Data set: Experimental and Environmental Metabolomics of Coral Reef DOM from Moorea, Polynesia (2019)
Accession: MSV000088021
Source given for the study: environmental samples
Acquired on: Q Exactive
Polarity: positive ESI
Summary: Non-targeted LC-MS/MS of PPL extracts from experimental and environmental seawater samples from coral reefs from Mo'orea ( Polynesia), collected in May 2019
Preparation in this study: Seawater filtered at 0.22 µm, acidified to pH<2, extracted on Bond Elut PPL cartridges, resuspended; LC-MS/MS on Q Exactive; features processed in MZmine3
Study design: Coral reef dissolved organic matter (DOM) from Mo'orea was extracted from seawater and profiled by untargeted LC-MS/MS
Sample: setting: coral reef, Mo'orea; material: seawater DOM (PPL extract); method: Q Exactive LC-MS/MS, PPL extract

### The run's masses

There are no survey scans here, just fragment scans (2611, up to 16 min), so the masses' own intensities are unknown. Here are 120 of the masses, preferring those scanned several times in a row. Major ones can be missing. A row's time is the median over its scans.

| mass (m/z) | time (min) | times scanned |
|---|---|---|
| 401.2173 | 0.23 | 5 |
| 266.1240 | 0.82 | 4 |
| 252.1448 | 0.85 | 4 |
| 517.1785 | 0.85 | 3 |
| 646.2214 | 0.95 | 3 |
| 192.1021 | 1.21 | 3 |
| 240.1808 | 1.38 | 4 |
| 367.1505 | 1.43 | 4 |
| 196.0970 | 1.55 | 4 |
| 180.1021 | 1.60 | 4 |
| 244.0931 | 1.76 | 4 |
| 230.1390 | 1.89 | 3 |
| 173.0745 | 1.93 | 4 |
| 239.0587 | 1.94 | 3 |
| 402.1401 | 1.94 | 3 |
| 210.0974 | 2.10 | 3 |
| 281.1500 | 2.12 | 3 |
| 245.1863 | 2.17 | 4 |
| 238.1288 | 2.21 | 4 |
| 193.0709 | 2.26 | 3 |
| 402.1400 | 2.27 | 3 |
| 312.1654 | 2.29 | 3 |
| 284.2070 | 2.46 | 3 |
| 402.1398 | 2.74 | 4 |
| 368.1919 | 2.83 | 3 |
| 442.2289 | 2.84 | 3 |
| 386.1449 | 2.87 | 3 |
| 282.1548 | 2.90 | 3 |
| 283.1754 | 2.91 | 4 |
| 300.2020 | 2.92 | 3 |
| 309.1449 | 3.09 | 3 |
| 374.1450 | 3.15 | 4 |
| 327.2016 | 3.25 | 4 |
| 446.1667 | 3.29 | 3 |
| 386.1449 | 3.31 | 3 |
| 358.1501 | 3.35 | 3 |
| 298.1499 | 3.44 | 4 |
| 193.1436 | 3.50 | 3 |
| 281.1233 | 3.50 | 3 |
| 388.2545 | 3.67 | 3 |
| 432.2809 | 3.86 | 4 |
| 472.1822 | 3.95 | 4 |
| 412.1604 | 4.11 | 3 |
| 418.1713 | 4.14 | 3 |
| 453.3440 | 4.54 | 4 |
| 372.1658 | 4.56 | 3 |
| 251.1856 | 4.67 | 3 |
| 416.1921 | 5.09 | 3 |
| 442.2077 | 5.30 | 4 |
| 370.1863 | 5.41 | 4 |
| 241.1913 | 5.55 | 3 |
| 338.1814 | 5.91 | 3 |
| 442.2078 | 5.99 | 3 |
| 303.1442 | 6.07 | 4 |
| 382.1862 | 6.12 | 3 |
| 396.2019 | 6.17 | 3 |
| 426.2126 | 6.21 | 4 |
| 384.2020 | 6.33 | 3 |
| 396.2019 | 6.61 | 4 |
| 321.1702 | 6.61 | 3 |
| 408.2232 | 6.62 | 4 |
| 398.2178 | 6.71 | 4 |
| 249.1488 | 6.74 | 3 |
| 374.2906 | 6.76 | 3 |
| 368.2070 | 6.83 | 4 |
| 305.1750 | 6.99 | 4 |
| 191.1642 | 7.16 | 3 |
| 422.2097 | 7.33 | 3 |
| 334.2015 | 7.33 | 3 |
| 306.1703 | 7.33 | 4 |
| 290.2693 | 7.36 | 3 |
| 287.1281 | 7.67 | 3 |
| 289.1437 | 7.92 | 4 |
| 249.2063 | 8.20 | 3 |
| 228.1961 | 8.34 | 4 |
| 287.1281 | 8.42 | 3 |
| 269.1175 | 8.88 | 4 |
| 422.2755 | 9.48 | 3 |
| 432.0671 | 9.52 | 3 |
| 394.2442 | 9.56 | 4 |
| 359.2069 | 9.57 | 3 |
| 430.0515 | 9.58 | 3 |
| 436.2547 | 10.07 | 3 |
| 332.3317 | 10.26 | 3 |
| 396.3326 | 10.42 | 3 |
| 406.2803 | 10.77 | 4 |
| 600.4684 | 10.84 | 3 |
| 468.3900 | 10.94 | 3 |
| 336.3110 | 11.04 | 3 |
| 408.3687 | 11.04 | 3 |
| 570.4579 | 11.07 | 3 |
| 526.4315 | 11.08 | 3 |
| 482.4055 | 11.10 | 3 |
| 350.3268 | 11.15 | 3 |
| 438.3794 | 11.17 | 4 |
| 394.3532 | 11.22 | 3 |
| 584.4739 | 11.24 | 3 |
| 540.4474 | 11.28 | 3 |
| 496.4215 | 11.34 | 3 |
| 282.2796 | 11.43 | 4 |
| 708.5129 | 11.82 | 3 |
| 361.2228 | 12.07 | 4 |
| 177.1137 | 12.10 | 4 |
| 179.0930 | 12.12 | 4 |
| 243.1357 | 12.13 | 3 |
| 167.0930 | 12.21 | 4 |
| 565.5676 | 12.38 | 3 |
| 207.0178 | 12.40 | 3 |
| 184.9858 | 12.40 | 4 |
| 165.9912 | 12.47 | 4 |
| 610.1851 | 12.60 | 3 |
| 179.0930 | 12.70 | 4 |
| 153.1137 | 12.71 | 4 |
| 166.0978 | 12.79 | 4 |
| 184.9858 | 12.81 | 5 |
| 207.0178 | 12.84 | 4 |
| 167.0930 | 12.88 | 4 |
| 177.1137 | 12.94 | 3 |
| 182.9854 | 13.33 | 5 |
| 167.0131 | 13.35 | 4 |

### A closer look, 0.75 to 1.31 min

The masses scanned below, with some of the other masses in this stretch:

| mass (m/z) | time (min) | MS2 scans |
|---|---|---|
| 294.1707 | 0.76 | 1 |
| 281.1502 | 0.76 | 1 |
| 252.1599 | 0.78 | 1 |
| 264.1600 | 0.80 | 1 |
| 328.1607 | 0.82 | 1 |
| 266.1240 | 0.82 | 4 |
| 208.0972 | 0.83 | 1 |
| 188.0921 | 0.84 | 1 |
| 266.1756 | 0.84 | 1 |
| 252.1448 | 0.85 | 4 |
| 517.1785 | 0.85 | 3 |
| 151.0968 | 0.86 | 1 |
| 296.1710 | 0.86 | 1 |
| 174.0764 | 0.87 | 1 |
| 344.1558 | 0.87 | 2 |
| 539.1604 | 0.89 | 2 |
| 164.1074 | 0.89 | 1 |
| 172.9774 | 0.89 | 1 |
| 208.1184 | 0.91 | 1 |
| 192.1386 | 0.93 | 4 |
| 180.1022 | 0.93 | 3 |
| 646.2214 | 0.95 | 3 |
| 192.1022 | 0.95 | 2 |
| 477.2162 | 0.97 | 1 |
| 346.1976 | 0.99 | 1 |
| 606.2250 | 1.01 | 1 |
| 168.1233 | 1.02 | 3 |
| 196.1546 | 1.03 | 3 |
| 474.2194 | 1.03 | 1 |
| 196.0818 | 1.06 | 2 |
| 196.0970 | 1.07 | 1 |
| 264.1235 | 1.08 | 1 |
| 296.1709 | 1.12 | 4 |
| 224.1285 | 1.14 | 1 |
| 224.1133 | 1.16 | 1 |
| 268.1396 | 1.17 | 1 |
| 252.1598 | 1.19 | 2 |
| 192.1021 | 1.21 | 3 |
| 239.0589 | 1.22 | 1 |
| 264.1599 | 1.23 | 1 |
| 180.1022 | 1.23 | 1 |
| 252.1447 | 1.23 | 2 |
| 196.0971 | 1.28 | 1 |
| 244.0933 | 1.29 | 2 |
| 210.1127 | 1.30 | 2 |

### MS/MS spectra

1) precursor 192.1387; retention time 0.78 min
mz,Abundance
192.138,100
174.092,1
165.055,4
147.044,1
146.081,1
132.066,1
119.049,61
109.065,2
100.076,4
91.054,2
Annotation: The ion is C12H18NO+. Likely class: Benzene and substituted derivatives.
Peak assignments:
- 100.076: C5H10NO+ loss of C7H8
- 119.049: C8H7O+ loss of C4H11N
- 192.138: C12H18NO+ (precursor)

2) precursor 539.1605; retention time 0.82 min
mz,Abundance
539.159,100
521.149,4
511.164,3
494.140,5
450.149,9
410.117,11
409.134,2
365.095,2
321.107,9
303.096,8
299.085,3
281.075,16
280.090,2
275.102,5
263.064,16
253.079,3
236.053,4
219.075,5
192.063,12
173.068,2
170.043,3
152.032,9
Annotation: Tentative composition C20H28N4NaO12+.
Peak assignments:
- 152.032: C5H7NNaO3+
- 170.043: C5H9NNaO4+
- 173.068: C8H10N2NaO+
- 192.063: C8H11NNaO3+
- 219.075: C9H12N2NaO3+
- 236.053: C9H11NNaO5+
- 263.064: C10H12N2NaO5+
- 275.102: C14H15N2O4+
- 280.090: C10H15N3NaO5+
- 281.075: C10H14N2NaO6+
- 303.096: C13H16N2NaO5+
- 321.107: C13H18N2NaO6+
- 365.095: C11H17N4O10+ loss of C9H11NaO2
- 410.117: C15H21N3NaO9+ loss of C5H7NO3
- 450.149: C18H25N3NaO9+ loss of C2H3NO3
- 494.140: C19H25N3NaO11+ loss of CH3NO
- 511.164: C19H28N4NaO11+ loss of CO
- 521.149: C20H26N4NaO11+ loss of H2O
- 539.159: C20H28N4NaO12+ (precursor)

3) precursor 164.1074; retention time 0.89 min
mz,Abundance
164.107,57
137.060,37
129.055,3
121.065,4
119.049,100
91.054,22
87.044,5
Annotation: The ion is C10H14NO+.
Possible structures for C10H15NO2 [M+H-H2O]+ (probability):
- N,N-Dimethyldopamine, CN(C)CCc1ccc(O)c(O)c1: 0.20
- something else: 0.80
Peak assignments:
- 91.054: C7H7+ loss of C3H7NO
- 119.049: C8H7O+ loss of C2H7N
- 121.065: C8H9O+ loss of C2H5N
- 164.107: C10H14NO+ (precursor)

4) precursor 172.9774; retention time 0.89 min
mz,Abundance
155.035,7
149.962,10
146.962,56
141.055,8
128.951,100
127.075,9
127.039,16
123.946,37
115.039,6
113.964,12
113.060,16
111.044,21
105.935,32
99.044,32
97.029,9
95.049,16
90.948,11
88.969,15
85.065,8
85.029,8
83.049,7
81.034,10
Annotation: Likely iron adduct ion: FeC4H7NO3+.

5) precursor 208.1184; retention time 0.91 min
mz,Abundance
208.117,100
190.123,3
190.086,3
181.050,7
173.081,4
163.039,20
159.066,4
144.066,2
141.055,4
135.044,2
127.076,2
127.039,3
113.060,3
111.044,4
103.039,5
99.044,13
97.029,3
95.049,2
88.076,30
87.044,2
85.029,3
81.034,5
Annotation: The ion is C8H18NO5+. This ion alone may not settle the call.
Peak assignments:
- 81.034: C5H5O+
- 85.029: C4H5O2+
- 87.044: C4H7O2+ loss of C4H11NO3
- 88.076: C4H10NO+ loss of C4H8O4
- 95.049: C6H7O+
- 97.029: C5H5O2+
- 99.044: C5H7O2+
- 103.039: C4H7O3+ loss of C4H11NO2
- 111.044: C6H7O2+
- 113.060: C6H9O2+
- 127.039: C6H7O3+
- 127.076: C7H11O2+
- 141.055: C7H9O3+
- 144.066: C6H10NO3+
- 159.066: C7H11O4+
- 173.081: C8H13O4+ loss of H2O + NH3
- 208.117: C8H18NO5+ (precursor)

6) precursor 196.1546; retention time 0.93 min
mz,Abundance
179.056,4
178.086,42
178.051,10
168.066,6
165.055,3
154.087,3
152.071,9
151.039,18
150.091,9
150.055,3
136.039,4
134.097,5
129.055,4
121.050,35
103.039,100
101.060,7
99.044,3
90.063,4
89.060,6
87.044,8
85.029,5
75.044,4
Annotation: C8H22NO4+; most likely C8H18O4 as [M+NH4]+. No structure assigned. A better scan would help confirm this.
Peak assignments:
- 75.044: C3H7O2+
- 85.029: C4H5O2+
- 87.044: C4H7O2+
- 89.060: C4H9O2+
- 101.060: C5H9O2+
- 103.039: C4H7O3+

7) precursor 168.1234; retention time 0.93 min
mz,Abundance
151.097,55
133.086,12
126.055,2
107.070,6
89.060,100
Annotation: Likely Triethylene glycol, OCCOCCOCCO (C6H14O4, [M+NH4]+). Likely class: Organooxygen compounds.
Possible structures for C6H14O4 [M+NH4]+ (probability):
- Triethylene glycol, OCCOCCOCCO: 0.81
- something else: 0.19
Peak assignments:
- 89.060: C4H9O2+
- 107.070: C4H11O3+ loss of C2H7NO
- 133.086: C6H13O3+ loss of H2O + NH3
- 151.097: C6H15O4+ loss of NH3

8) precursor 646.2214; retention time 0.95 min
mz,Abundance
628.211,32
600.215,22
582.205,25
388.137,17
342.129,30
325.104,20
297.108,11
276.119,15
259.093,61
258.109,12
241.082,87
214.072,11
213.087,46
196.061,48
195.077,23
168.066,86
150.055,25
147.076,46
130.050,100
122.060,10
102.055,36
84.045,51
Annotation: C25H36N5O15+; most likely C25H35N5O15 as [M+H]+. No structure assigned. Likely class: Carboxylic acids and derivatives.
Peak assignments:
- 84.045: C4H6NO+
- 102.055: C4H8NO2+
- 122.060: C7H8NO+
- 130.050: C5H8NO3+
- 147.076: C5H11N2O3+
- 150.055: C8H8NO2+
- 168.066: C8H10NO3+
- 195.077: C9H11N2O3+
- 196.061: C9H10NO4+
- 213.087: C9H13N2O4+
- 214.072: C9H12NO5+
- 241.082: C10H13N2O5+
- 258.109: C10H16N3O5+
- 259.093: C10H15N2O6+
- 276.119: C10H18N3O6+
- 297.108: C13H17N2O6+
- 325.104: C14H17N2O7+
- 342.129: C14H20N3O7+
- 582.205: C24H32N5O12+ loss of CH2O2 + H2O
- 600.215: C24H34N5O13+ loss of CH2O2
- 628.211: C25H34N5O14+ loss of H2O

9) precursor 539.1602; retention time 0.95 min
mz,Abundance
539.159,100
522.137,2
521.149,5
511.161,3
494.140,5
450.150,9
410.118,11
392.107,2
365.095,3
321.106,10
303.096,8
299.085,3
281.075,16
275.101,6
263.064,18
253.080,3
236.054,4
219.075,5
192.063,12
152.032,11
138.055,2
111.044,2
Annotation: Tentative composition C20H28N4NaO12+.
Peak assignments:
- 111.044: C6H7O2+
- 138.055: C7H8NO2+
- 152.032: C5H7NNaO3+
- 192.063: C8H11NNaO3+
- 219.075: C9H12N2NaO3+
- 236.054: C9H11NNaO5+
- 253.080: C9H14N2NaO5+
- 263.064: C10H12N2NaO5+
- 275.101: C12H16N2NaO4+
- 281.075: C10H14N2NaO6+
- 303.096: C13H16N2NaO5+
- 321.106: C13H18N2NaO6+
- 392.107: C15H19N3NaO8+ loss of C5H9NO4
- 410.118: C15H21N3NaO9+ loss of C5H7NO3
- 494.140: C19H25N3NaO11+ loss of CH3NO
- 521.149: C20H26N4NaO11+ loss of H2O
- 539.159: C20H28N4NaO12+ (precursor)

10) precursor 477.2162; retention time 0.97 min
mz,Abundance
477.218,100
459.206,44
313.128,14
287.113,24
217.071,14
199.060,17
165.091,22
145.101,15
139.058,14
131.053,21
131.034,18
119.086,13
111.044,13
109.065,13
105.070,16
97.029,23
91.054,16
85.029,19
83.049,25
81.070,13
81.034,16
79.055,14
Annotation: Tentative formulas, best first: C22H37O9S+, score 0.26. Precursor loses H2O to 459.206. By mass alone: 165.091 C10H13O2+, 145.101 C11H13+, 131.034 C5H7O4+, 119.086 C9H11+, 111.044 C6H7O2+, 109.065 C7H9O+, 105.070 C8H9+, 97.029 C5H5O2+, 91.054 C7H7+, 85.029 C4H5O2+, 83.049 C5H7O+, 81.070 C6H9+, 81.034 C5H5O+, 79.055 C6H7+. Commonly read as 91.054 (benzyl or tropylium), though other structures fit.

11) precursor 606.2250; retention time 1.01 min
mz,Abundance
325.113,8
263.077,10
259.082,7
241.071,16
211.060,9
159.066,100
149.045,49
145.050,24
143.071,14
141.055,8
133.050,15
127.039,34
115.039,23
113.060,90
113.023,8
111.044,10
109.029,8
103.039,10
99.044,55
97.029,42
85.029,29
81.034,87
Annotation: C22H40NO18+; most likely C22H36O18 as [M+NH4]+. No structure assigned.
Peak assignments:
- 81.034: C5H5O+
- 85.029: C4H5O2+
- 97.029: C5H5O2+
- 99.044: C5H7O2+
- 103.039: C4H7O3+
- 109.029: C6H5O2+
- 111.044: C6H7O2+
- 113.023: C5H5O3+
- 113.060: C6H9O2+
- 115.039: C5H7O3+
- 127.039: C6H7O3+
- 133.050: C5H9O4+
- 141.055: C7H9O3+
- 143.071: C7H11O3+
- 145.050: C6H9O4+
- 149.045: C5H9O5+
- 159.066: C7H11O4+
- 211.060: C10H11O5+
- 241.071: C11H13O6+
- 259.082: C11H15O7+
- 263.077: C10H15O8+
- 325.113: C12H21O10+

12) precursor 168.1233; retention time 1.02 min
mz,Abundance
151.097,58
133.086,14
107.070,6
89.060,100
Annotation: Likely Triethylene glycol, OCCOCCOCCO (C6H14O4, [M+NH4]+).
Possible structures for C6H14O4 [M+NH4]+ (probability):
- Triethylene glycol, OCCOCCOCCO: 0.81
- something else: 0.19
Peak assignments:
- 89.060: C4H9O2+
- 107.070: C4H11O3+ loss of C2H7NO
- 133.086: C6H13O3+ loss of H2O + NH3
- 151.097: C6H15O4+ loss of NH3

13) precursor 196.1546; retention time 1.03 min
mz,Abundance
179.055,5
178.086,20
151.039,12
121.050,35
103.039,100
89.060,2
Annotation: C8H22NO4+; most likely C8H18O4 as [M+NH4]+. No structure assigned. A better scan would help confirm this.
Peak assignments:
- 103.039: C4H7O3+

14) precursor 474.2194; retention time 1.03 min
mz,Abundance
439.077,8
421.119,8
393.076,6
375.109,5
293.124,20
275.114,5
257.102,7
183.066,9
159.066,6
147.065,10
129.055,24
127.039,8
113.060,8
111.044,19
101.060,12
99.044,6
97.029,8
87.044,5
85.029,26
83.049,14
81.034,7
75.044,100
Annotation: C18H36NO13+; most likely C18H32O13 as [M+NH4]+. No structure assigned.
Peak assignments:
- 75.044: C3H7O2+
- 81.034: C5H5O+
- 83.049: C5H7O+
- 85.029: C4H5O2+
- 87.044: C4H7O2+
- 97.029: C5H5O2+
- 99.044: C5H7O2+
- 101.060: C5H9O2+
- 111.044: C6H7O2+
- 113.060: C6H9O2+
- 127.039: C6H7O3+
- 129.055: C6H9O3+
- 147.065: C6H11O4+
- 159.066: C7H11O4+
- 183.066: C9H11O4+
- 257.102: C12H17O6+
- 293.124: C12H21O8+ loss of C6H15NO5

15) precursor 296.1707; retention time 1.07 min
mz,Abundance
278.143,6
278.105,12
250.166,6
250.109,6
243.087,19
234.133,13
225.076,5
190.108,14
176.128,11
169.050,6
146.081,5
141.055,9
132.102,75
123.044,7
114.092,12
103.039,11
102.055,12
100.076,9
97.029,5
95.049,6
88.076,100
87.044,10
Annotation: The ion is C12H26NO7+. Likely class: Carboxylic acids and derivatives.
Peak assignments:
- 87.044: C4H7O2+
- 88.076: C4H10NO+
- 95.049: C6H7O+
- 97.029: C5H5O2+
- 100.076: C5H10NO+ loss of C7H16O6
- 102.055: C4H8NO2+ loss of C8H18O5
- 103.039: C4H7O3+ loss of C8H19NO4
- 114.092: C6H12NO+ loss of C6H14O6
- 123.044: C7H7O2+
- 132.102: C6H14NO2+ loss of C6H12O5
- 141.055: C7H9O3+
- 146.081: C6H12NO3+ loss of C6H14O4
- 176.128: C8H18NO3+ loss of C4H8O4
- 190.108: C8H16NO4+ loss of C4H10O3
- 234.133: C10H20NO5+ loss of C2H6O2
- 250.166: C11H24NO5+ loss of CH2O2

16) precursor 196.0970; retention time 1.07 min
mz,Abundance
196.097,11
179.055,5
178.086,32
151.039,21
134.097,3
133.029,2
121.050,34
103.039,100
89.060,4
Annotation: C10H14NO3+; most likely C10H13NO3 as [M+H]+. No structure assigned.
Possible structures for C10H13NO3 [M+H]+ (probability):
- 2-(ethylamino)-2-(4-hydroxyphenyl)acetic acid, CCNC(C(=O)O)c1ccc(O)cc1: 0.19
- 2-(ethylamino)-2-hydroxy-2-phenylacetic acid, CCNC(O)(C(=O)O)c1ccccc1: 0.03
- something else: 0.78
Peak assignments:
- 89.060: C4H9O2+ loss of C6H5NO
- 103.039: C4H7O3+ loss of C6H7N
- 151.039: C8H7O3+ loss of C2H7N
- 178.086: C10H12NO2+ loss of H2O
- 196.097: C10H14NO3+ (precursor)

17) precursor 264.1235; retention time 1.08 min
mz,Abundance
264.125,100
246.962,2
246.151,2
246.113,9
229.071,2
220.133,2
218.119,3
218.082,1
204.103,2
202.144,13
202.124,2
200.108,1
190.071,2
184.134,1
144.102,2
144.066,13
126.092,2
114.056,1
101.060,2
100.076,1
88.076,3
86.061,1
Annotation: C14H18NO4+; most likely C14H17NO4 as [M+H]+. No structure assigned.
Possible structures for C14H17NO4 [M+H]+ (probability):
- 2-morpholin-4-yl-4-oxo-4-phenylbutanoic acid, O=C(CC(C(=O)O)N1CCOCC1)c1ccccc1: 0.29
- O=C(O)C1C2C=CC3(CN(C4CCCC4)C(=O)C13)O2: 0.06
- something else: 0.65
Peak assignments:
- 86.061: C4H8NO+ loss of C10H10O3
- 88.076: C4H10NO+ loss of C10H8O3
- 100.076: C5H10NO+ loss of C9H8O3
- 101.060: C5H9O2+ loss of C9H9NO2
- 114.056: C5H8NO2+ loss of C9H10O2
- 126.092: C7H12NO+ loss of C7H6O3
- 144.066: C6H10NO3+ loss of C8H8O
- 144.102: C7H14NO2+ loss of C7H4O2
- 200.108: C13H14NO+ loss of CH2O2 + H2O
- 218.082: C12H12NO3+ loss of C2H6O
- 218.119: C13H16NO2+ loss of CH2O2
- 220.133: C13H18NO2+ loss of CO2
- 246.113: C14H16NO3+ loss of H2O
- 264.125: C14H18NO4+ (precursor)

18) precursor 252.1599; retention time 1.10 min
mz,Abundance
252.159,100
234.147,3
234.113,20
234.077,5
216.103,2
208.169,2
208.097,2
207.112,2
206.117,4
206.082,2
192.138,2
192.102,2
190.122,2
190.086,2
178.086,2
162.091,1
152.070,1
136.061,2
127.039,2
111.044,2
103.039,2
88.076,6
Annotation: Tentative composition C14H22NO3+.

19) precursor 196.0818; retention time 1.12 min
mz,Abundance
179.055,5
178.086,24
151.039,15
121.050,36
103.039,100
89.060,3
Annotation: C6H14NO6+; most likely C6H10O6 as [M+NH4]+. No structure assigned. Likely class: Carboxylic acids and derivatives.
Possible structures for C6H10O6 [M+NH4]+ (probability):
- 2-(2-hydroxyacetyl)oxyethyl 2-hydroxyacetate, O=C(CO)OCCOC(=O)CO: 0.24
- something else: 0.76
Peak assignments:
- 103.039: C4H7O3+ loss of C2H7NO3
- 121.050: C4H9O4+ loss of C2H5NO2
- 179.055: C6H11O6+ loss of NH3

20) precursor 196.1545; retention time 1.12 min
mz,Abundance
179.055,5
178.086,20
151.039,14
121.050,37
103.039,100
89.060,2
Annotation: C8H22NO4+; most likely C8H18O4 as [M+NH4]+. No structure assigned. A better scan would help confirm this.
Peak assignments:
- 103.039: C4H7O3+

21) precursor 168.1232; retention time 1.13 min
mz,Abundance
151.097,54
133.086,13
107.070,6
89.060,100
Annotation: Likely Triethylene glycol, OCCOCCOCCO (C6H14O4, [M+NH4]+). Likely class: Organooxygen compounds.
Possible structures for C6H14O4 [M+NH4]+ (probability):
- Triethylene glycol, OCCOCCOCCO: 0.81
- something else: 0.19
Peak assignments:
- 89.060: C4H9O2+
- 107.070: C4H11O3+ loss of C2H7NO
- 133.086: C6H13O3+ loss of H2O + NH3
- 151.097: C6H15O4+ loss of NH3

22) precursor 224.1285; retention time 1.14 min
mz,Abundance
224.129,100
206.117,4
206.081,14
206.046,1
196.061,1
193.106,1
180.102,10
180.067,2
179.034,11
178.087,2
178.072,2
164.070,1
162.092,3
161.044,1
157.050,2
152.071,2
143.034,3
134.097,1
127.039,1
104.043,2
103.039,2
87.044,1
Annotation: The ion is C12H18NO3+.

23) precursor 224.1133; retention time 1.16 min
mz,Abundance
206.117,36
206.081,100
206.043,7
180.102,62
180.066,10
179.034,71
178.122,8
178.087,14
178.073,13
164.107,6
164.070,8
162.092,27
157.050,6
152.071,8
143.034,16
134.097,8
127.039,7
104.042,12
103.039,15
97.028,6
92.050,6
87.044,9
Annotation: Tentative composition C8H18NO6+. This spectrum alone may not be enough to confirm it.

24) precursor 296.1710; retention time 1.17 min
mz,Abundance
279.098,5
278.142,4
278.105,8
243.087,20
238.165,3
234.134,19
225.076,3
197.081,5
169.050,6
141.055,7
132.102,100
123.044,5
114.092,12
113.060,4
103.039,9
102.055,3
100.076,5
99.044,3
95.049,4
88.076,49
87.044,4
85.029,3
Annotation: Tentative formulas, best first: C12H26NO7+, score 0.62. If C12H26NO7+: assigned product ions: 234.134 C10H20NO5+, 197.081 C10H13O4+, 141.055 C7H9O3+, 123.044 C7H7O2+, 113.060 C6H9O2+, 103.039 C4H7O3+, 87.044 C4H7O2+.

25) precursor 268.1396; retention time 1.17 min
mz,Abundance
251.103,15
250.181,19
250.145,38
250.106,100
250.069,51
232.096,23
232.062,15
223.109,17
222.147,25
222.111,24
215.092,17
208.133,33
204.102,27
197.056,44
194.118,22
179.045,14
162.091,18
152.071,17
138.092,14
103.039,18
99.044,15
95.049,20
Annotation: The ion is C10H22NO7+. This ion alone may not settle the call.

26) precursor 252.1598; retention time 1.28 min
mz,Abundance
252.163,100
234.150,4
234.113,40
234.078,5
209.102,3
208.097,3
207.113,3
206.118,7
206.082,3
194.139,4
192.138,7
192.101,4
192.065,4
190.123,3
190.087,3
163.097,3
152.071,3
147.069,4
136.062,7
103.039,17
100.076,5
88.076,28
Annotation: Tentative composition C14H22NO3+.
Peak assignments:
- 88.076: C4H10NO+ loss of C10H12O2
- 100.076: C5H10NO+ loss of C9H12O2
- 103.039: C4H7O3+ loss of C10H15N
- 147.069: C9H9NO+•
- 152.071: C8H10NO2+ loss of C6H12O
- 190.087: C11H12NO2+
- 190.123: C12H16NO+ loss of C2H6O2
- 192.101: C11H14NO2+ loss of C3H8O
- 192.138: C12H18NO+ loss of C2H4O2
- 206.118: C12H16NO2+ loss of C2H6O
- 208.097: C11H14NO3+ loss of C3H8

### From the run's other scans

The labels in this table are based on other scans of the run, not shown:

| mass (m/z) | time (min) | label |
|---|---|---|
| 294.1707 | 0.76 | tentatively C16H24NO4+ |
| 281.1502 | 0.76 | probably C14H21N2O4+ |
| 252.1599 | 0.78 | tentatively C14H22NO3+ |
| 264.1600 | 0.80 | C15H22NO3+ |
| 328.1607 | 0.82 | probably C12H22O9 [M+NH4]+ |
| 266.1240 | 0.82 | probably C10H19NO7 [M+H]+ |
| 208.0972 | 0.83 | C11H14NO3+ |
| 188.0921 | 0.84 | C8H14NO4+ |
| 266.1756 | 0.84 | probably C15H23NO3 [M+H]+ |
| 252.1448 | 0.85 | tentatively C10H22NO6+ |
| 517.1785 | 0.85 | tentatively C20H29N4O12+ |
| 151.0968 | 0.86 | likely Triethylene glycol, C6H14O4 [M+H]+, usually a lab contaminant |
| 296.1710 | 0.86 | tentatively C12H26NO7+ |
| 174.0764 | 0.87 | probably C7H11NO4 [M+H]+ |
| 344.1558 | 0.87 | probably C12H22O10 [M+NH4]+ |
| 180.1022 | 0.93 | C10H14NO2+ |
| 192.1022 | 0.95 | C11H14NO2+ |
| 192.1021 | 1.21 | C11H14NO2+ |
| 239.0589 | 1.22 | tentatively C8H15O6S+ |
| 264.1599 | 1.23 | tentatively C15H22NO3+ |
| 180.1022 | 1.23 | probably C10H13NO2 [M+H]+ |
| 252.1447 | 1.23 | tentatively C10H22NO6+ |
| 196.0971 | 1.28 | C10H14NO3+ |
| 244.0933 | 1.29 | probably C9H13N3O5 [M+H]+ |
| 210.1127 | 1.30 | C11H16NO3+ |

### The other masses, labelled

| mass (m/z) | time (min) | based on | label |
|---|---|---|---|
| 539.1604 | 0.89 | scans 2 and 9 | tentatively C20H28N4NaO12+ |
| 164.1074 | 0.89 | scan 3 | C10H14NO+ |
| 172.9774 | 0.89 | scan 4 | probably an iron adduct ion |
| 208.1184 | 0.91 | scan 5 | probably C8H18NO5+ |
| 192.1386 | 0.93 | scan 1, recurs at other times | C12H18NO+ (perhaps background, or a peak's tail) |
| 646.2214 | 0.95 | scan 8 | probably C25H35N5O15 [M+H]+ |
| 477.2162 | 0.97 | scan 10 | no label |
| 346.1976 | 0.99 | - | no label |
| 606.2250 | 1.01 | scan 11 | probably C22H36O18 [M+NH4]+ |
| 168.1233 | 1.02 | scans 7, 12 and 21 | likely Triethylene glycol, C6H14O4 [M+NH4]+, usually a lab contaminant |
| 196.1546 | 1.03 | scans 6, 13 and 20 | probably C8H18O4 [M+NH4]+ |
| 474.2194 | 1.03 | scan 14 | probably C18H32O13 [M+NH4]+ |
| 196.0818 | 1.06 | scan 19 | probably C6H10O6 [M+NH4]+ |
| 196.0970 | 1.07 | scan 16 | probably C10H13NO3 [M+H]+ |
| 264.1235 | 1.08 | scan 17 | probably C14H17NO4 [M+H]+ |
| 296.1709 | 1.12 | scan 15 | C12H26NO7+ |
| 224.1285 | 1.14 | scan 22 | probably C12H18NO3+ |
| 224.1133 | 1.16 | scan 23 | tentatively C8H18NO6+ |
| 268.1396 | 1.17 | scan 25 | probably C10H22NO7+ |
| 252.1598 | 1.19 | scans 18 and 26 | tentatively C14H22NO3+ |